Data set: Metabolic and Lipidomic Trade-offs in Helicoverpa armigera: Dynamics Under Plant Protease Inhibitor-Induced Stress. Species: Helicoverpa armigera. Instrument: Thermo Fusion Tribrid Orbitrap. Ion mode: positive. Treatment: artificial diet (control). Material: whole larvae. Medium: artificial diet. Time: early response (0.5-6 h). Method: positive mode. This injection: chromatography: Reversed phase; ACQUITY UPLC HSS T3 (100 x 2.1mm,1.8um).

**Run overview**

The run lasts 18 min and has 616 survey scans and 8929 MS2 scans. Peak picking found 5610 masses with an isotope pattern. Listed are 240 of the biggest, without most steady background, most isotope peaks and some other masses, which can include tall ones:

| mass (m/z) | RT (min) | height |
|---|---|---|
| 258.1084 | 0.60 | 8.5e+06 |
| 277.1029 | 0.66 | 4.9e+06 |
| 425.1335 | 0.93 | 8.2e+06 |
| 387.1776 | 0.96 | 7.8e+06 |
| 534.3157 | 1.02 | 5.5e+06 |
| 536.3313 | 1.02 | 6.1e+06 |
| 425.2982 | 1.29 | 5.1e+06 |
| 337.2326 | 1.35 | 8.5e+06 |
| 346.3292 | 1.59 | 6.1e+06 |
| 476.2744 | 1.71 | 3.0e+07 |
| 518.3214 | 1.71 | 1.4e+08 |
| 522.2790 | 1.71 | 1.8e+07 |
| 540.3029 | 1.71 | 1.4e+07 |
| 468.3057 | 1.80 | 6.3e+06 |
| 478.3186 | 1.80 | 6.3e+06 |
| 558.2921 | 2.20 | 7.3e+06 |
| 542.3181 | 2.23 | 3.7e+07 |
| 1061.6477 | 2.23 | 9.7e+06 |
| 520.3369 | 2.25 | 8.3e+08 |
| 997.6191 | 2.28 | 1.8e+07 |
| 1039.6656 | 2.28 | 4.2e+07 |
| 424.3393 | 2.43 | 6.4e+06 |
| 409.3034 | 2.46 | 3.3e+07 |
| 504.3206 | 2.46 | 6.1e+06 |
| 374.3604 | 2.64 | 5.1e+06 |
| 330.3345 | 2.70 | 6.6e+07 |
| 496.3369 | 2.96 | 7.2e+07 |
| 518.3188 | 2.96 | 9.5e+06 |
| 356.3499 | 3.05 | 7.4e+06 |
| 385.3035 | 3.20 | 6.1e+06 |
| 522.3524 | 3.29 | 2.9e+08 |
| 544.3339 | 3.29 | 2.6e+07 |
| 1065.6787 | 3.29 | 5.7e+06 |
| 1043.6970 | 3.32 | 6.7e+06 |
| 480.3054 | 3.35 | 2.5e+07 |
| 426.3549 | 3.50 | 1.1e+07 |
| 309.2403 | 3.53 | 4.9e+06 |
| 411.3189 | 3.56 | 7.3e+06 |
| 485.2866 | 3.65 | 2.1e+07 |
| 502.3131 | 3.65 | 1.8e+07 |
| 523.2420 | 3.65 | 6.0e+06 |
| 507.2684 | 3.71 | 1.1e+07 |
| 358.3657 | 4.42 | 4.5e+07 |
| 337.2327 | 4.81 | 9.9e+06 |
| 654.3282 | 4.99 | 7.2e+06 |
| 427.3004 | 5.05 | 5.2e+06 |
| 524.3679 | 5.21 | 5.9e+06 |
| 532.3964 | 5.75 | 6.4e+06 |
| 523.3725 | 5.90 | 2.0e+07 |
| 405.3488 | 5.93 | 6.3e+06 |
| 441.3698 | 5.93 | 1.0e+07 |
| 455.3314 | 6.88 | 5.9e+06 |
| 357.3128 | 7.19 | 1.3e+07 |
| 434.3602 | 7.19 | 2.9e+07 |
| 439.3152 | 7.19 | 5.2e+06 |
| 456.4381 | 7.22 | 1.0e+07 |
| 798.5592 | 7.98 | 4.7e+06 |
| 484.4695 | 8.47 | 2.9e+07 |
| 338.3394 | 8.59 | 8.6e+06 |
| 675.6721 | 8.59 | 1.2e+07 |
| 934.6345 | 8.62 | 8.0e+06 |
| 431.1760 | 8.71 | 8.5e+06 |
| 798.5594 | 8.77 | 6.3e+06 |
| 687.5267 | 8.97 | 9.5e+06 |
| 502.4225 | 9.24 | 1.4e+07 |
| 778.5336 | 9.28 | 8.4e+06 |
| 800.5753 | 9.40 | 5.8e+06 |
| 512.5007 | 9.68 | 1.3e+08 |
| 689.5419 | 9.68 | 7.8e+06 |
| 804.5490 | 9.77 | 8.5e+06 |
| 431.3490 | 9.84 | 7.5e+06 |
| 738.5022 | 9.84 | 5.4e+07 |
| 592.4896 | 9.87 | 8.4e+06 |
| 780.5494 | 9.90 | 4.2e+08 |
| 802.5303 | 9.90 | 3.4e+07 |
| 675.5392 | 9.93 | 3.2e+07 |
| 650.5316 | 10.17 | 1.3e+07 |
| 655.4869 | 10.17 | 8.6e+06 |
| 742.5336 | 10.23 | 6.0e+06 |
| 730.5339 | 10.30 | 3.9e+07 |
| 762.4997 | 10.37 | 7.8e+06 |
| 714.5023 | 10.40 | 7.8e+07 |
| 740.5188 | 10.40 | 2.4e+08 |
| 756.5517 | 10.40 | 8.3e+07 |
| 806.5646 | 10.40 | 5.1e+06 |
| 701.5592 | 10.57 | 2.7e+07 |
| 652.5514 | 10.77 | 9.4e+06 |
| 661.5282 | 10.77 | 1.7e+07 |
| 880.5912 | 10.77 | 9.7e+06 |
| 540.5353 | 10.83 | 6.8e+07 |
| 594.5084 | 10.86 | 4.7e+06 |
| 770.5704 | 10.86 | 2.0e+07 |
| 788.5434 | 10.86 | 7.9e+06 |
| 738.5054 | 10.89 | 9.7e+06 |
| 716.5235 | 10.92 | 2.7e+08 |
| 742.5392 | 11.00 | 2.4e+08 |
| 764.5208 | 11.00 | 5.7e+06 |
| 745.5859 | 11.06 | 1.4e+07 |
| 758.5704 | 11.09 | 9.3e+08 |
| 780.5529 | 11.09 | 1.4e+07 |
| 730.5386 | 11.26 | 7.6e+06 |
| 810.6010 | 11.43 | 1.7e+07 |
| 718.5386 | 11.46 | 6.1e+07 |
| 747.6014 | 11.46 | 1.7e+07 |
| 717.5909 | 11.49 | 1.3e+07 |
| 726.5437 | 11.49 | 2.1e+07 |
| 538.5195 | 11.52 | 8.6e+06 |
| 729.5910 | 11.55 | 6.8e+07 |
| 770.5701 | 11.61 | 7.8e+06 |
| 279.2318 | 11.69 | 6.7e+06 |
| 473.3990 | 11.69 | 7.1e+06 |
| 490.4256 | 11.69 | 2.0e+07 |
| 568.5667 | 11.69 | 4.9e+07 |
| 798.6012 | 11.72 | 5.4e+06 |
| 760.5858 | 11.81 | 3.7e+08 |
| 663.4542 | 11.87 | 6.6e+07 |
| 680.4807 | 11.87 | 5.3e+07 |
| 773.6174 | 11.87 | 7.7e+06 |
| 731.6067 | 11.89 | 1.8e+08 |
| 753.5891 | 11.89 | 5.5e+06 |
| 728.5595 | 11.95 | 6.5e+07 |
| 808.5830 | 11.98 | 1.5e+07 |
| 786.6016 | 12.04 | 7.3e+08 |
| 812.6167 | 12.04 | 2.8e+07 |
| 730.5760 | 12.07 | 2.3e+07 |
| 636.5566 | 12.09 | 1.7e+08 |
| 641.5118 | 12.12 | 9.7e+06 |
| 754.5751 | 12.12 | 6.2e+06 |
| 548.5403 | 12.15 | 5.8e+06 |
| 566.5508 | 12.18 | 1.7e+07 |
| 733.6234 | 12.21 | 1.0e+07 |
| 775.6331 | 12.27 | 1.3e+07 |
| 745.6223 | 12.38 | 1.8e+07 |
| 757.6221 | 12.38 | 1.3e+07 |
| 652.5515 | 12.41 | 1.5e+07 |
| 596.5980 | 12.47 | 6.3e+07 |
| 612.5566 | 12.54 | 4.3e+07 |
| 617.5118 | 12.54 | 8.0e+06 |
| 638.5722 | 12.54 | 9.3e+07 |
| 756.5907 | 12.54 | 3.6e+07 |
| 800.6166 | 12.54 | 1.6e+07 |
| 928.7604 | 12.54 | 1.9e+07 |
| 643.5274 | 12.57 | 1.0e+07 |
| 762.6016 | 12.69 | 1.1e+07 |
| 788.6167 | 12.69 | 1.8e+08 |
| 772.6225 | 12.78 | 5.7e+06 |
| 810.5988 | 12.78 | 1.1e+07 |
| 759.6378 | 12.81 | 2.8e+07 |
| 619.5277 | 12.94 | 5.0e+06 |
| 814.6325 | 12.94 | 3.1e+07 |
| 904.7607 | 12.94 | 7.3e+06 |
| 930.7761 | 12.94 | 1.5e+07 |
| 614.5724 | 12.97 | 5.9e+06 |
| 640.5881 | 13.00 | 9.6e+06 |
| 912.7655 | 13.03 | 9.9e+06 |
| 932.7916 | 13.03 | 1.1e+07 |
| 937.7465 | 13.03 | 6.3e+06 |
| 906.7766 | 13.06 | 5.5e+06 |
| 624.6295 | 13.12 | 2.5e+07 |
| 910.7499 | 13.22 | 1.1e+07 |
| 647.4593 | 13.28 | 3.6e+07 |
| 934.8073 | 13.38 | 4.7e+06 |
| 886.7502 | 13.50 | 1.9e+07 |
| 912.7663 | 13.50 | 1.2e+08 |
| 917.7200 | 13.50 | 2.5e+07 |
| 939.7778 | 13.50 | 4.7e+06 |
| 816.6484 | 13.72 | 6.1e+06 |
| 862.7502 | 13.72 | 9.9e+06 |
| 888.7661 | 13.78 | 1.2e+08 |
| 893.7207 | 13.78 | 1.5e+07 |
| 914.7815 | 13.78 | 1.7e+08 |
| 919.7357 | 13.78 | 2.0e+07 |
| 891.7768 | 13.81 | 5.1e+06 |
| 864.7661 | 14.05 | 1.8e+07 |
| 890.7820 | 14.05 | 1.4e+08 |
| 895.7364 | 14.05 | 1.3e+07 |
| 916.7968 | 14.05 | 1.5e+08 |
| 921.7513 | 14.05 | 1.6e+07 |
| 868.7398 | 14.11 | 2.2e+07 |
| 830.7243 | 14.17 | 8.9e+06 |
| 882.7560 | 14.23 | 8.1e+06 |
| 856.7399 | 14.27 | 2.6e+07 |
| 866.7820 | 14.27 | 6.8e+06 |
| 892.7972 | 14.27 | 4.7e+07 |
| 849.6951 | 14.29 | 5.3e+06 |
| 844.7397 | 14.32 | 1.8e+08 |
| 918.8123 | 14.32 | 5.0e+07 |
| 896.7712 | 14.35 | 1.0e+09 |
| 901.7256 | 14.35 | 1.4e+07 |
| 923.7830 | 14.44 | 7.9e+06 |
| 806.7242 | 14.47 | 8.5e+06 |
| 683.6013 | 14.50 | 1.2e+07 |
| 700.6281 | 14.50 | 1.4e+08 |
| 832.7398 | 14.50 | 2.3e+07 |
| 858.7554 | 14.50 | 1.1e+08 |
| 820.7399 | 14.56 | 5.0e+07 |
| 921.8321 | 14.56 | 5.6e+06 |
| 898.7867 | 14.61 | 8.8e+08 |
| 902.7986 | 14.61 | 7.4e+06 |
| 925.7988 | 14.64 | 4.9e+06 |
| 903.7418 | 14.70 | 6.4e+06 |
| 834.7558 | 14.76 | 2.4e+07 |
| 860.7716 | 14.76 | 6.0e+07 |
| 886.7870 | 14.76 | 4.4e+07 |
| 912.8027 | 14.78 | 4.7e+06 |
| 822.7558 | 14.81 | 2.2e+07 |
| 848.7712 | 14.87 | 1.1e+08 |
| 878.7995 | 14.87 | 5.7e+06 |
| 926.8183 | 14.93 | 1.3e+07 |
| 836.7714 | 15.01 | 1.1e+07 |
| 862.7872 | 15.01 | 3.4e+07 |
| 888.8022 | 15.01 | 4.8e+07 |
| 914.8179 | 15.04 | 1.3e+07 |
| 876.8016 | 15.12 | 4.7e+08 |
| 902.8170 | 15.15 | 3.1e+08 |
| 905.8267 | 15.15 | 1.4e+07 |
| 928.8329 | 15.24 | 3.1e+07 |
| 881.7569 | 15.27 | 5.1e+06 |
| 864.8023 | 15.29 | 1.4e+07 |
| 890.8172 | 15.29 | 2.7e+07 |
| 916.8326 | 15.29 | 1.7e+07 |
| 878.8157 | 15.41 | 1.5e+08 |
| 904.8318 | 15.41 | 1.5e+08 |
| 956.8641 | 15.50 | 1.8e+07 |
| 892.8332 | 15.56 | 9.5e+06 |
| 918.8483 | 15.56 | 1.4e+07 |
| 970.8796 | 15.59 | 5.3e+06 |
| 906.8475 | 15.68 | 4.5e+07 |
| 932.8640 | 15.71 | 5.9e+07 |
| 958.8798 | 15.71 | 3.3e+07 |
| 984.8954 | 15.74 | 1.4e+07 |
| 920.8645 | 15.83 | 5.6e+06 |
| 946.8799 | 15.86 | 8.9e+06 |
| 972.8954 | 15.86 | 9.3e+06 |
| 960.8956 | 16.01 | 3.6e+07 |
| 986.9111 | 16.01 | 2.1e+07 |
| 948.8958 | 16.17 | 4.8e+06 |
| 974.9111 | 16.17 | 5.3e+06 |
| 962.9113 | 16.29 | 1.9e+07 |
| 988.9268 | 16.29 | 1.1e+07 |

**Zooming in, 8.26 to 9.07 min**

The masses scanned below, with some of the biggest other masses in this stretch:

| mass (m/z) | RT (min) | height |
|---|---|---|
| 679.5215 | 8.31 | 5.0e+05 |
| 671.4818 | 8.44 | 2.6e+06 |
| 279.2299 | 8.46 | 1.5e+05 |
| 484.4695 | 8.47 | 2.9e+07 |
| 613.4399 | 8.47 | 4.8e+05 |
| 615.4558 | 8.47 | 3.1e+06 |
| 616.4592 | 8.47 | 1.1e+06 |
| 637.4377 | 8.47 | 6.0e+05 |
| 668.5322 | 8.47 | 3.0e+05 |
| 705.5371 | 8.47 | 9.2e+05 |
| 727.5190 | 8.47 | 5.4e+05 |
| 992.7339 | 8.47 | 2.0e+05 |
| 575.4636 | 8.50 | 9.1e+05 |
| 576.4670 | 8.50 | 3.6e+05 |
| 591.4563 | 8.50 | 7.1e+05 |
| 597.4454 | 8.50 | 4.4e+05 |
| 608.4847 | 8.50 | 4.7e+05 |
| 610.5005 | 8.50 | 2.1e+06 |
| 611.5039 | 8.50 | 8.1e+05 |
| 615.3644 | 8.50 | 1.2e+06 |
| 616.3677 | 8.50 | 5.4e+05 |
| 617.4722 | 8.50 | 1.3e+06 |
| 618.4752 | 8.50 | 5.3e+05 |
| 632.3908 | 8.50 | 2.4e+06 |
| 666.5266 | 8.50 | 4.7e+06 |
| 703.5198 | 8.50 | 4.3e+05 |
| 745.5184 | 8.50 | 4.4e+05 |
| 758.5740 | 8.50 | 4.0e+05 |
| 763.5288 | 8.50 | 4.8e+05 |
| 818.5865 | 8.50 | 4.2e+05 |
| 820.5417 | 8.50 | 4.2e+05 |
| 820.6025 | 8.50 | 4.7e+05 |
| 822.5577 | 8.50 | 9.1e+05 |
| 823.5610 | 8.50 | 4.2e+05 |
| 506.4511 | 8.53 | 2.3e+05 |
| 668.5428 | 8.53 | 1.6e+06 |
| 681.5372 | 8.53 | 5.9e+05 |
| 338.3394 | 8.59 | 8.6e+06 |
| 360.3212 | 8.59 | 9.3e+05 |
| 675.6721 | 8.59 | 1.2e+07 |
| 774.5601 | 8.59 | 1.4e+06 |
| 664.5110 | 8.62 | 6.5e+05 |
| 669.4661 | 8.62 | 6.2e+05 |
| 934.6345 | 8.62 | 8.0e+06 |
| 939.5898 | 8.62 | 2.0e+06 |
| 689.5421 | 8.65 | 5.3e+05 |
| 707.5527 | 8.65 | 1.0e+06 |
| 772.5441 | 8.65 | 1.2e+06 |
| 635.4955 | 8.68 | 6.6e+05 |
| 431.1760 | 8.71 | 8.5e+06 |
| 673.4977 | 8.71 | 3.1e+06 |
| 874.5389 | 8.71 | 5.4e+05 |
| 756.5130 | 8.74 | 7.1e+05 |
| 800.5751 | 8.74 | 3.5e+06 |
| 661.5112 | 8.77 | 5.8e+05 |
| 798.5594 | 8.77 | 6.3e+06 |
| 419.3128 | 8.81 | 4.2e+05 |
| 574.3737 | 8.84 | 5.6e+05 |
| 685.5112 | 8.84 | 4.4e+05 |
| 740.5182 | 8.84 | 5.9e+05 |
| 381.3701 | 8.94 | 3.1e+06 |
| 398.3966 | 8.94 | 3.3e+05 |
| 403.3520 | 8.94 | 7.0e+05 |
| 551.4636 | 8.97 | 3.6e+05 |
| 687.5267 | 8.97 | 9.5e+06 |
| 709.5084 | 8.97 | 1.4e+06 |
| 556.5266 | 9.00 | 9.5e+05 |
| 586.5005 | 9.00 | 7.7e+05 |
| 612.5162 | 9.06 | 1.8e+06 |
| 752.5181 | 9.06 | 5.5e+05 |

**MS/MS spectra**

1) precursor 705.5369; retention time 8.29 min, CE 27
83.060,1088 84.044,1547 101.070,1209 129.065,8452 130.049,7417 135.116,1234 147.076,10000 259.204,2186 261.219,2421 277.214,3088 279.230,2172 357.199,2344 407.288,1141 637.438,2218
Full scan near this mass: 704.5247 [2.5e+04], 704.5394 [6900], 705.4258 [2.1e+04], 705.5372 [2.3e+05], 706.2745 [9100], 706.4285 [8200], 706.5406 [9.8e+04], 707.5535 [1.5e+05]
Low-mass fragments fit 135.116 C10H15+, 130.049 C5H8NO3+, 101.070 C4H9N2O+, 84.044 C4H6NO+, 83.060 C4H7N2+. Often a marker: 84.044 (glutamate or glutamine fragment); isomers are possible. Formula: undetermined. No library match.

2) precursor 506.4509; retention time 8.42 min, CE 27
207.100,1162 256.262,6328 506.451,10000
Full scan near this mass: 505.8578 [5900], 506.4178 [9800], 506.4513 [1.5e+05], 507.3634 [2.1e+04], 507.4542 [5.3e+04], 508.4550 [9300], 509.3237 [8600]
Best ion formula, uncertain: C30H61NNaO3+. Another ion of the same compound would help confirm this.
Assigned peaks:
256.262 C16H34NO+
506.451 C30H61NNaO3+ (precursor)

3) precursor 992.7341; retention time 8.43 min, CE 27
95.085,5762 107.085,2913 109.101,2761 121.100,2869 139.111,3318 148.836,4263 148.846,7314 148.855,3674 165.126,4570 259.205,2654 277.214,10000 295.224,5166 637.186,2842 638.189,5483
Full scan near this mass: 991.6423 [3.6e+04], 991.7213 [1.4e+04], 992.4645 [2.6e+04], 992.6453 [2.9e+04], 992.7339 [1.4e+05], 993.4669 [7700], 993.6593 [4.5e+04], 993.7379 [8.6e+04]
Low-mass fragments fit 121.100 C9H13+, 109.101 C8H13+, 95.085 C7H11+. Formula: undetermined. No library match.

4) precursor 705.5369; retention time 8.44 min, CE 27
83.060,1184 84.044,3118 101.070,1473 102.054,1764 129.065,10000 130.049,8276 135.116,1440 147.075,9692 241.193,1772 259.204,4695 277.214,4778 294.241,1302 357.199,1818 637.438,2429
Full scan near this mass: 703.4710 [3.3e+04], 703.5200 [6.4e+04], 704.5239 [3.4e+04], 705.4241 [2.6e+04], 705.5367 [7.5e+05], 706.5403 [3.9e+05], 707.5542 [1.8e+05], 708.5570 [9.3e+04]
Low-mass fragments fit 135.116 C10H15+, 130.049 C5H8NO3+, 102.054 C4H8NO2+, 101.070 C4H9N2O+, 84.044 C4H6NO+, 83.060 C4H7N2+. Often a marker: 84.044 (glutamate or glutamine fragment); isomers are possible. Formula: undetermined. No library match.

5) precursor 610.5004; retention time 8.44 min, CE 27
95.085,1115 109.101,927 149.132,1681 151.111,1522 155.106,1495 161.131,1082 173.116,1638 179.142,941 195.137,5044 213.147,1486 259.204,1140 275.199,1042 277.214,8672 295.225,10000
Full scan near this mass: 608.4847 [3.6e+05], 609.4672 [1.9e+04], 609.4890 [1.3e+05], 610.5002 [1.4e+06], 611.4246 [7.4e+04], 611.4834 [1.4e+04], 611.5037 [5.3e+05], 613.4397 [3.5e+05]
Ion C36H68NO6+, likely [M+NH4]+ of C36H64O6; structure open.
Assigned peaks:
95.085 C7H11+
109.101 C8H13+
149.132 C11H17+
151.111 C10H15O+
155.106 C9H15O2+
161.131 C12H17+
173.116 C9H17O3+
179.142 C12H19O+
195.137 C12H19O2+
213.147 C12H21O3+
259.204 C18H27O+
275.199 C18H27O2+
277.214 C18H29O2+
295.225 C18H31O3+

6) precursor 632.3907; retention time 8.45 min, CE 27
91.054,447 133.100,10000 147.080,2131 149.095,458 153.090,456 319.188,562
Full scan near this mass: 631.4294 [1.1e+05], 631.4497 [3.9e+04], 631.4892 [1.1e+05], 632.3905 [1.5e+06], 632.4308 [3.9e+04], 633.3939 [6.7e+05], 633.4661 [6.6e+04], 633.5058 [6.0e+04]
Low-mass fragments fit 133.100 C10H13+. Ranked ion formulas (unconfirmed): C32H59NO9P+, score 0.43; C34H54N3O8+, score 0.19. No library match.

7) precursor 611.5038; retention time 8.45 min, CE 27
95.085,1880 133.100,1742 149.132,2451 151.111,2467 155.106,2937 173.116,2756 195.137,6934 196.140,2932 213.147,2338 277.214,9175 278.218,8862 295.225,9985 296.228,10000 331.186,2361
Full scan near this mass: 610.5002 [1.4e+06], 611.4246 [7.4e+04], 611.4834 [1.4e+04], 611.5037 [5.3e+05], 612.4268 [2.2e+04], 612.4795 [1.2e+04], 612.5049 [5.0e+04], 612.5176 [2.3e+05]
Ion C36H68NO6+, likely [M+NH4]+ of C36H64O6; structure open. The selected precursor is its M+1 isotope peak.

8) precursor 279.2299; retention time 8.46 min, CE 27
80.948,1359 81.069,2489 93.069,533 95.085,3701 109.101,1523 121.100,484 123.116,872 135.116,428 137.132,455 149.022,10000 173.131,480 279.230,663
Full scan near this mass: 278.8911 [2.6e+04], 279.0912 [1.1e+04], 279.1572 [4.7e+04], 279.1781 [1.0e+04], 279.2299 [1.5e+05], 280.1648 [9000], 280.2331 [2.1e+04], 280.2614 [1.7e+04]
Best ion formula, uncertain: C18H31O2+. Some main peaks are unassigned, so the spectrum may be mixed.

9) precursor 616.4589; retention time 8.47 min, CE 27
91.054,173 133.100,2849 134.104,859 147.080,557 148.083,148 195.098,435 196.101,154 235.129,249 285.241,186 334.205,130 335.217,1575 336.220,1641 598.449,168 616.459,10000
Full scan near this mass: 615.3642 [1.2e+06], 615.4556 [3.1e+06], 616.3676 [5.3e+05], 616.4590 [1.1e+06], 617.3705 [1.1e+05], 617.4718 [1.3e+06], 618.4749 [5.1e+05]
Best ion formula, uncertain: C36H64NaO6+. The selected precursor is its M+1 isotope peak.

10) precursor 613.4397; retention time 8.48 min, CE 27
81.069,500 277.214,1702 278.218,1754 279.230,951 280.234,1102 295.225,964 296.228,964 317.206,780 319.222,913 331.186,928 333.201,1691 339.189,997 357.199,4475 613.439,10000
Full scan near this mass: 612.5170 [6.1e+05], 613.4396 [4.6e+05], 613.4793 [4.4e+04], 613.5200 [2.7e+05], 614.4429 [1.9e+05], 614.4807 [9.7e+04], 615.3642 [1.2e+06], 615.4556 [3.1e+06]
Low-mass fragments fit 81.069 C6H9+. Formula: undetermined. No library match.

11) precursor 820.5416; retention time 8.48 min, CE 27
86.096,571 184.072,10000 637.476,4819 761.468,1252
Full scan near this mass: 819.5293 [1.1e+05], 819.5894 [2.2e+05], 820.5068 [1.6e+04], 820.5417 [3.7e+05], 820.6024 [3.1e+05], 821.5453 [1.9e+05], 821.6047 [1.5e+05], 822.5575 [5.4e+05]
Precursor loses C3H9N to 761.468. Low-mass fragments fit 86.096 C5H12N+. Formula: undetermined. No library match.

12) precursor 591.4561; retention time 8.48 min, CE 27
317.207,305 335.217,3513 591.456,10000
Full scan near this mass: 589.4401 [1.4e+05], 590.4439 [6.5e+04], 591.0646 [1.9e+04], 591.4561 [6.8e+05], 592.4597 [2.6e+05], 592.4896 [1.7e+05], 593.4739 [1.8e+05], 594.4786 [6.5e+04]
The ion is C34H64NaO6+. This scan alone may not settle the call.
Assigned peaks:
335.217 C18H32NaO4+
591.456 C34H64NaO6+ (precursor)

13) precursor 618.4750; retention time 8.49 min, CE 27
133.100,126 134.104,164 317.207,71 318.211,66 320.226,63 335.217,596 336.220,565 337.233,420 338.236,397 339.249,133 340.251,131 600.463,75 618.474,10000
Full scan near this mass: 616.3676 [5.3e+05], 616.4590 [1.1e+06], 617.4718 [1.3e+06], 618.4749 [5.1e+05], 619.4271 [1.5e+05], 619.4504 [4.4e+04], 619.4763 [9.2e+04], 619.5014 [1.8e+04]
Best ion formula, uncertain: C37H64NO6+. Another ion of the same compound would help confirm this.
Assigned peaks:
133.100 C10H13+
317.207 C20H29O3+
335.217 C20H31O4+
337.233 C20H33O4+
339.249 C20H35O4+
600.463 C37H62NO5+ loss of H2O
618.474 C37H64NO6+ (precursor)

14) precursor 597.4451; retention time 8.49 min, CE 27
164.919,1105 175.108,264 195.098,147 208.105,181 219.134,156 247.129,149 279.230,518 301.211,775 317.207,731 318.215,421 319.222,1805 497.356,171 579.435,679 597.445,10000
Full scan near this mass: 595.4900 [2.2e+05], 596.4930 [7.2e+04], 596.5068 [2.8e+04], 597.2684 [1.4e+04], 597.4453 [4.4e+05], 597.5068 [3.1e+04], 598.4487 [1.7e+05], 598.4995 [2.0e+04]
Precursor loses H2O to 579.435. Formula: undetermined. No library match.

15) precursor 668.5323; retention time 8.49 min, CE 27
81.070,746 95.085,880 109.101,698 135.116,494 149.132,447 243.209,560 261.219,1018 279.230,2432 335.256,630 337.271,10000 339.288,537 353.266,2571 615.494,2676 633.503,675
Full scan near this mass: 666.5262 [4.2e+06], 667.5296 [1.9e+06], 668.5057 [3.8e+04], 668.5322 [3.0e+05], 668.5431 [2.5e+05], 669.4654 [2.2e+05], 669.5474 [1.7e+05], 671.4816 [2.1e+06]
Low-mass fragments fit 109.101 C8H13+, 95.085 C7H11+, 81.070 C6H9+. Formula: undetermined. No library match.

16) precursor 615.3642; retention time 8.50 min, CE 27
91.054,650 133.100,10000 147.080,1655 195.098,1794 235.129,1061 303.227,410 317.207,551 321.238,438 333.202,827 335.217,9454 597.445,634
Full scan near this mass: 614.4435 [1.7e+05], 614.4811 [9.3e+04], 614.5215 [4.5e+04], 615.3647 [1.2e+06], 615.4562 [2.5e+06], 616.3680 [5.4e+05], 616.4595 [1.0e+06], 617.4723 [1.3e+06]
Low-mass fragments fit 133.100 C10H13+, 91.054 C7H7+. Formula: undetermined. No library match. The spectrum may be mixed.

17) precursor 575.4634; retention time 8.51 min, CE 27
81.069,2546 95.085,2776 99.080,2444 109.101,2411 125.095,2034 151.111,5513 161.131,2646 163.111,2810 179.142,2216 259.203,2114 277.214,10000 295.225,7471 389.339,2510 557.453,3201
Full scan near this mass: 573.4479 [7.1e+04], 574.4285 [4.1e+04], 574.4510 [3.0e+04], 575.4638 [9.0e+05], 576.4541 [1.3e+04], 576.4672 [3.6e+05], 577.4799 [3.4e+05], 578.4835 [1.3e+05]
Comes out with scan 5, and together they fit one molecule, C36H64O6, as [M+NH4]+ there and [M+H-H2O]+ here. That would make the ion C36H63O5+.
Assigned peaks:
81.069 C6H9+
95.085 C7H11+
99.080 C6H11O+
109.101 C8H13+
125.095 C8H13O+
151.111 C10H15O+
161.131 C12H17+
163.111 C11H15O+
179.142 C12H19O+
259.203 C18H27O+
277.214 C18H29O2+
295.225 C18H31O3+
389.339 C26H45O2+
557.453 C36H61O4+ loss of H2O

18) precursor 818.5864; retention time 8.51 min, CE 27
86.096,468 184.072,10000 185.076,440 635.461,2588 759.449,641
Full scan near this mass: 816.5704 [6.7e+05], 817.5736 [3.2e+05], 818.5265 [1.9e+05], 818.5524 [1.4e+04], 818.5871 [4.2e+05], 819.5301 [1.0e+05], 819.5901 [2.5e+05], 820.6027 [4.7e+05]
Likely the lipid PC 36:2;O2 (C44H84NO10P, [M+H]+). This scan alone may not settle the call.
Assigned peaks:
86.096 C5H12N+
184.072 C5H15NO4P+
635.461 C34H68O8P+

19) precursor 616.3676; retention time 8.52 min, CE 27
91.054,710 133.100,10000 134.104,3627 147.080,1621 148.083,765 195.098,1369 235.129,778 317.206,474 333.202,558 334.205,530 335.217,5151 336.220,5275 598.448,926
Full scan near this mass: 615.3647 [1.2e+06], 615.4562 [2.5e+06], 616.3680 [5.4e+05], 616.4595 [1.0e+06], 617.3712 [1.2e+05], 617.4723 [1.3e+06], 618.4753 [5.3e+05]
Low-mass fragments fit 133.100 C10H13+, 91.054 C7H7+. Formula: undetermined. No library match. The spectrum may be mixed.

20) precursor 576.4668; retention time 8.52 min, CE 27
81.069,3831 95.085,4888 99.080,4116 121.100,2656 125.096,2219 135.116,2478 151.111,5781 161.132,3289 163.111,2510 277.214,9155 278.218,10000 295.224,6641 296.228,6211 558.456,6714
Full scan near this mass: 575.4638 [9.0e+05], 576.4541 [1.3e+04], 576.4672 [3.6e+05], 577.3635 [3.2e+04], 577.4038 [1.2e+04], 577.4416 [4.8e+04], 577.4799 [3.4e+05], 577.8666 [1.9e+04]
Best ion formula, uncertain: C36H63O5+. The selected precursor is its M+1 isotope peak.

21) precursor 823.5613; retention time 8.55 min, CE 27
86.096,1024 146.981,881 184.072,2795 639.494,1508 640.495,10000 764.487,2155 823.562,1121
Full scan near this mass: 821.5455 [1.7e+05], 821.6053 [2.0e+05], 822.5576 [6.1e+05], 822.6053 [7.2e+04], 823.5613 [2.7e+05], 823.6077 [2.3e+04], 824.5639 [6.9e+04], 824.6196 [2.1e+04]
Tentatively the lipid PC 36:3;O (C44H82NO9P, [M+Na]+). The selected precursor is its M+1 isotope peak.

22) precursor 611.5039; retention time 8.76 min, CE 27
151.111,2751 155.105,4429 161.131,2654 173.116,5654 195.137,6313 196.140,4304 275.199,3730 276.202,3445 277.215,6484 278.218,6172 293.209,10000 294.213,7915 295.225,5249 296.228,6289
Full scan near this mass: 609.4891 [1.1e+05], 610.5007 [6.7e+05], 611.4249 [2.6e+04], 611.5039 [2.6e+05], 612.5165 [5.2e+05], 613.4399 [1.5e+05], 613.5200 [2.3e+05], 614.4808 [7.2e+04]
Ion C36H68NO6+, likely [M+NH4]+ of C36H64O6; structure open. The selected precursor is its M+1 isotope peak.

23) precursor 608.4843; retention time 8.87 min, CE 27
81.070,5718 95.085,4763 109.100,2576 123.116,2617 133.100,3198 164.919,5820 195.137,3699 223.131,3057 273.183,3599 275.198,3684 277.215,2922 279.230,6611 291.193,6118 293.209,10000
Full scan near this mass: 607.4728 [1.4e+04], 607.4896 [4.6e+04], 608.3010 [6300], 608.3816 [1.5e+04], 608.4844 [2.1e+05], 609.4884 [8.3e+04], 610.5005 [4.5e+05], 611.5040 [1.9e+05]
Best ion formula, uncertain: C34H67NNaO6+. Another ion of the same compound would help confirm this.
Assigned peaks:
81.070 C6H9+
95.085 C7H11+
109.100 C8H13+
123.116 C9H15+
133.100 C10H13+
195.137 C12H19O2+

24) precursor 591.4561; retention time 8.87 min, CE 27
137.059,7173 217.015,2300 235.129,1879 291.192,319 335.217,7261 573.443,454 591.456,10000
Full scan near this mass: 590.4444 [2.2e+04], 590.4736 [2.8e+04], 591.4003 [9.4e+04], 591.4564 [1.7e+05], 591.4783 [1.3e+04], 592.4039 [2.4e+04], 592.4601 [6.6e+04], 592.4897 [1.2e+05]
Ion C34H64NaO6+, likely [M+Na]+ of C34H64O6; structure open. Another ion of the same compound would help confirm this.
Assigned peaks:
137.059 C8H9O2+
235.129 C12H20NaO3+
335.217 C18H32NaO4+
573.443 C34H62NaO5+ loss of H2O
591.456 C34H64NaO6+ (precursor)

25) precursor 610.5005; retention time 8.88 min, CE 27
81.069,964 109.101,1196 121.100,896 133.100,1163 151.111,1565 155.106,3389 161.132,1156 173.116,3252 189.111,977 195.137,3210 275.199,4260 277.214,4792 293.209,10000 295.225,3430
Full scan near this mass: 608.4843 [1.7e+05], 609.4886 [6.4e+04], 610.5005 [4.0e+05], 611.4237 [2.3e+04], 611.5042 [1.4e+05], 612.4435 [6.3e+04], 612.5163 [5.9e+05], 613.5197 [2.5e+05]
Ion C36H68NO6+, likely [M+NH4]+ of C36H64O6; structure open. This scan alone may not settle the call.
Assigned peaks:
81.069 C6H9+
109.101 C8H13+
121.100 C9H13+
133.100 C10H13+
151.111 C10H15O+
155.106 C9H15O2+
161.132 C12H17+
173.116 C9H17O3+
189.111 C9H17O4+
195.137 C12H19O2+
275.199 C18H27O2+
277.214 C18H29O2+
293.209 C18H29O3+
295.225 C18H31O3+

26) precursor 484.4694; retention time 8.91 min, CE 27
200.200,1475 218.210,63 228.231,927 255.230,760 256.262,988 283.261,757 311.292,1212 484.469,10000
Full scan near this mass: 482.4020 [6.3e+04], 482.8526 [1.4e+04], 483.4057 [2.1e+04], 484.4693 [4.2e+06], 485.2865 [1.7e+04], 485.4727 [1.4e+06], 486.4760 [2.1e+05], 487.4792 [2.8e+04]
Ranked ion formulas (unconfirmed): C30H62NO3+, score 0.64. If right, neutral C30H61NO3, [M+H]+. Under C30H62NO3+: assigned product ions: 311.292 C20H39O2+, 283.261 C18H35O2+, 256.262 C16H34NO+, 255.230 C16H31O2+, 228.231 C14H30NO+, 218.210 C12H28NO2+, 200.200 C12H26NO+. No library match.

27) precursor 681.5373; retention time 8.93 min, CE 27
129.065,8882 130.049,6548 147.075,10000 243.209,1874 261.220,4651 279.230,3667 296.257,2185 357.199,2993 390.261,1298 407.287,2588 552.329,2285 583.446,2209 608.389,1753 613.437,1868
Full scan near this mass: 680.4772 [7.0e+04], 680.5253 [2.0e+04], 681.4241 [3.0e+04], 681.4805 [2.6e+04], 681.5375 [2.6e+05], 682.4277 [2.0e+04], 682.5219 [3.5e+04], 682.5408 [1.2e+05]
Best ion formula, uncertain: C39H73N2O7+.
Assigned peaks:
129.065 C5H9N2O2+
130.049 C5H8NO3+
147.075 C5H11N2O3+
243.209 C18H27+
261.220 C18H29O+
279.230 C18H31O2+
296.257 C18H34NO2+
357.199 C17H29N2O6+
407.287 C23H39N2O4+
583.446 C36H59N2O4+

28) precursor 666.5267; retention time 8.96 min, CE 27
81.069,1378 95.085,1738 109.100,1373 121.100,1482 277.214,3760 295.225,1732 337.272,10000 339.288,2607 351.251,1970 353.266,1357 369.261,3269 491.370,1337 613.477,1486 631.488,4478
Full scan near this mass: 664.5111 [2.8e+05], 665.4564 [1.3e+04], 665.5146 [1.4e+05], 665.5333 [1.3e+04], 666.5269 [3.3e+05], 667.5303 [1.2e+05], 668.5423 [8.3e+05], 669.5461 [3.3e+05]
Best ion formula, uncertain: C39H72NO7+.
Assigned peaks:
81.069 C6H9+
95.085 C7H11+
109.100 C8H13+
121.100 C9H13+
277.214 C18H29O2+
295.225 C18H31O3+
337.272 C21H37O3+
339.288 C21H39O3+
351.251 C21H35O4+
353.266 C21H37O4+
369.261 C21H37O5+
491.370 C30H51O5+
613.477 C39H65O5+ loss of 2 H2O + NH3
631.488 C39H67O6+ loss of H2O + NH3

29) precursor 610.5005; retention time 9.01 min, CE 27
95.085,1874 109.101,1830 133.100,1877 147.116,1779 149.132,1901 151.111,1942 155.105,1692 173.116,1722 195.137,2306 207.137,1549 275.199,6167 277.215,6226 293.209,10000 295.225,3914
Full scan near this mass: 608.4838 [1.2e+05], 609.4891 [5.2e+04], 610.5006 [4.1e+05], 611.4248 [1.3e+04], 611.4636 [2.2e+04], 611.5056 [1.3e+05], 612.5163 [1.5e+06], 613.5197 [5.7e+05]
Low-mass fragments fit 149.132 C11H17+, 147.116 C11H15+, 133.100 C10H13+, 109.101 C8H13+, 95.085 C7H11+. Ranked ion formulas (unconfirmed): C36H68NO6+, score 0.25. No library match.

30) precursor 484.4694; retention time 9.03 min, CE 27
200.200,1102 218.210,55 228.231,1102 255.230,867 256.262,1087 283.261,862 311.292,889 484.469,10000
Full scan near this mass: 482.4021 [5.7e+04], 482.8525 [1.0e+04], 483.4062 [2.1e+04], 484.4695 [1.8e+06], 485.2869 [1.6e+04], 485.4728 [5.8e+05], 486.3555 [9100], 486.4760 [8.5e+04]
Ranked ion formulas (unconfirmed): C30H62NO3+, score 0.59. If right, neutral C30H61NO3, [M+H]+. Under C30H62NO3+: peaks explained: 311.292 C20H39O2+, 283.261 C18H35O2+, 256.262 C16H34NO+, 255.230 C16H31O2+, 228.231 C14H30NO+, 218.210 C12H28NO2+, 200.200 C12H26NO+. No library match.

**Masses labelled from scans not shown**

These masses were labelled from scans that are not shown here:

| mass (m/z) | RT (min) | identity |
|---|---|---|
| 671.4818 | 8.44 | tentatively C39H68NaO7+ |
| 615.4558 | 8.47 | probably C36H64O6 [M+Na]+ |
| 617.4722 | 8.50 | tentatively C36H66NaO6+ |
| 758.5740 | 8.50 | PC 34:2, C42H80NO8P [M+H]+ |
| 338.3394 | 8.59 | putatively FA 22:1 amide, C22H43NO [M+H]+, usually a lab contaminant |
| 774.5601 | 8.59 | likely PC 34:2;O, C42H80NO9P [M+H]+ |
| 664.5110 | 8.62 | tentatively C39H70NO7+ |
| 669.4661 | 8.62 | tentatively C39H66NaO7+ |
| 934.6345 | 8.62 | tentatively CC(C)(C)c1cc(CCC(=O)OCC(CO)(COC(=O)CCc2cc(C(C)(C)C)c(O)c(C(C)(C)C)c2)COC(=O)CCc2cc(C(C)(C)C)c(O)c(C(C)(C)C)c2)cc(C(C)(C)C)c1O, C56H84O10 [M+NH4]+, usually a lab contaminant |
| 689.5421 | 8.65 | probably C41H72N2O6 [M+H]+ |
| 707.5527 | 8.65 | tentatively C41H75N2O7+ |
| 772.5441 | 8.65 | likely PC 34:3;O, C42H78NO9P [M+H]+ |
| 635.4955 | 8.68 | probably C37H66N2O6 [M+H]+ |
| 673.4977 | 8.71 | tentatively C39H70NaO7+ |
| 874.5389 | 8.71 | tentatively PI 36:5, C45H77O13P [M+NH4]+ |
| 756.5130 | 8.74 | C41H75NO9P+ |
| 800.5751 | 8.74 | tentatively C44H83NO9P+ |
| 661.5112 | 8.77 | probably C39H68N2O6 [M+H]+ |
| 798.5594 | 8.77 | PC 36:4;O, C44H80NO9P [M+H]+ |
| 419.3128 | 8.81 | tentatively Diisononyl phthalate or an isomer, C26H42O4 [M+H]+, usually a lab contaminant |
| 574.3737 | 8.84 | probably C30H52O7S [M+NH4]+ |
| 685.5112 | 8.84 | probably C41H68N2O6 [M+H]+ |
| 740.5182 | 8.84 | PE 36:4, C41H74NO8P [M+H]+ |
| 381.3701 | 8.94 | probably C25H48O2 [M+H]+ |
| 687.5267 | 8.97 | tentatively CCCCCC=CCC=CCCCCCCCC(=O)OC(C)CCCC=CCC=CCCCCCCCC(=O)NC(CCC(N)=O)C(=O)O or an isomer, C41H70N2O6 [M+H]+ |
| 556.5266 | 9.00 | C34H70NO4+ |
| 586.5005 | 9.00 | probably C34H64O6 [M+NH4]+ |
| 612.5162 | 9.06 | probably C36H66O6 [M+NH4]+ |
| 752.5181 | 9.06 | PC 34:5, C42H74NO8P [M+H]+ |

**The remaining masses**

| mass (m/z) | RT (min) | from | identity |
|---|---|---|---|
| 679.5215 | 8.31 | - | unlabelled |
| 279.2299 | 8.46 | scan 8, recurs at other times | tentatively C18H31O2+ (the spectrum may be mixed) (perhaps background, or a peak's tail) |
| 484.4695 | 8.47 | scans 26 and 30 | unlabelled |
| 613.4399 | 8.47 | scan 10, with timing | probably [M+2Na-H]+ of the molecule that gives 591.4563 (C34H64O6) |
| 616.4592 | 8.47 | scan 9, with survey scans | probably an isotope peak of 615.4558 |
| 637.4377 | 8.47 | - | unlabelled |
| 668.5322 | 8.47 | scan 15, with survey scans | probably an isotope peak of 666.5266 |
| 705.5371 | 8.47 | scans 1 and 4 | unlabelled |
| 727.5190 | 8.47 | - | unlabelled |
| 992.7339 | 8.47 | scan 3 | unlabelled |
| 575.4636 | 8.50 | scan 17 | tentatively C36H63O5+ |
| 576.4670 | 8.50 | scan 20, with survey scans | probably an isotope peak of 575.4636 |
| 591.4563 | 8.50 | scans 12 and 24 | probably C34H64O6 [M+Na]+ |
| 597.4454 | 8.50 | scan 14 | unlabelled |
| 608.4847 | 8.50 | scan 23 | tentatively C34H67NNaO6+ |
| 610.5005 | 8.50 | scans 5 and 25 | probably C36H64O6 [M+NH4]+ |
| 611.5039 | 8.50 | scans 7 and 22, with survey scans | probably an isotope peak of 610.5005 |
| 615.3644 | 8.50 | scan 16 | unlabelled |
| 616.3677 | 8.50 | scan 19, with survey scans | probably an isotope peak of 615.3644 |
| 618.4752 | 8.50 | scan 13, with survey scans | probably an isotope peak of 617.4722, and not the ion that its scan alone suggests |
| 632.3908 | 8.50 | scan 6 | unlabelled |
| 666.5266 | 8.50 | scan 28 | tentatively C39H72NO7+ |
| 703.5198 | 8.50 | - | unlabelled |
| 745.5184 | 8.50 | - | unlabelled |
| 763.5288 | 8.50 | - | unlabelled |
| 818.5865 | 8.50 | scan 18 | likely PC 36:2;O2, C44H84NO10P [M+H]+ |
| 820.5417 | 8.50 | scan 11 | unlabelled |
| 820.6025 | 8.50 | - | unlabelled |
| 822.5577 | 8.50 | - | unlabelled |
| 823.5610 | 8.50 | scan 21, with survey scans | probably an isotope peak of 822.5577 |
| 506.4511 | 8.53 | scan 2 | tentatively C30H61NNaO3+ |
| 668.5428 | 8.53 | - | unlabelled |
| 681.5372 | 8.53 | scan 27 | tentatively C39H73N2O7+ |
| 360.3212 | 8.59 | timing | probably [M+Na]+ of the molecule that gives 338.3394 (putatively FA 22:1 amide), usually a lab contaminant |
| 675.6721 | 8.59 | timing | probably [2M+H]+ of the molecule that gives 338.3394 (putatively FA 22:1 amide), usually a lab contaminant |
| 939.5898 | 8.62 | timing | probably [M+Na]+ of the molecule that gives 934.6345 (C56H84O10), usually a lab contaminant |
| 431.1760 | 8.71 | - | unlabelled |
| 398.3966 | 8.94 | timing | probably [M+NH4]+ of the molecule that gives 381.3701 (C25H48O2) |
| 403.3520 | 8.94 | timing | probably [M+Na]+ of the molecule that gives 381.3701 (C25H48O2) |
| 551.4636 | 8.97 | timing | probably [M+H-H2O]+ of the molecule that gives 586.5005 (C34H64O6) |
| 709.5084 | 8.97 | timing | probably [M+Na]+ of the molecule that gives 687.5267 (C41H70N2O6) |

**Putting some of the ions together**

- At 8.50 min, 2 masses probably come from one molecule, C34H64O6: 591.4563 [M+Na]+ and 613.4399 [M+2Na-H]+.
- At 8.59 min, 3 masses probably come from one molecule, putatively FA 22:1 amide (C22H43NO), usually a lab contaminant: 338.3394 [M+H]+, 360.3212 [M+Na]+ and 675.6721 [2M+H]+.
- At 8.62 min, 2 masses probably come from one molecule, tentatively CC(C)(C)c1cc(CCC(=O)OCC(CO)(COC(=O)CCc2cc(C(C)(C)C)c(O)c(C(C)(C)C)c2)COC(=O)CCc2cc(C(C)(C)C)c(O)c(C(C)(C)C)c2)cc(C(C)(C)C)c1O (C56H84O10), usually a lab contaminant: 934.6345 [M+NH4]+ and 939.5898 [M+Na]+.
- At 8.94 min, 3 masses probably come from one molecule, C25H48O2: 381.3701 [M+H]+, 403.3520 [M+Na]+ and 398.3966 [M+NH4]+.
- At 8.97 min, 2 masses probably come from one molecule, tentatively CCCCCC=CCC=CCCCCCCCC(=O)OC(C)CCCC=CCC=CCCCCCCCC(=O)NC(CCC(N)=O)C(=O)O or an isomer (C41H70N2O6): 687.5267 [M+H]+ and 709.5084 [M+Na]+.
- At 9.00 min, 2 masses probably come from one molecule, C34H64O6: 586.5005 [M+NH4]+ and 551.4636 [M+H-H2O]+.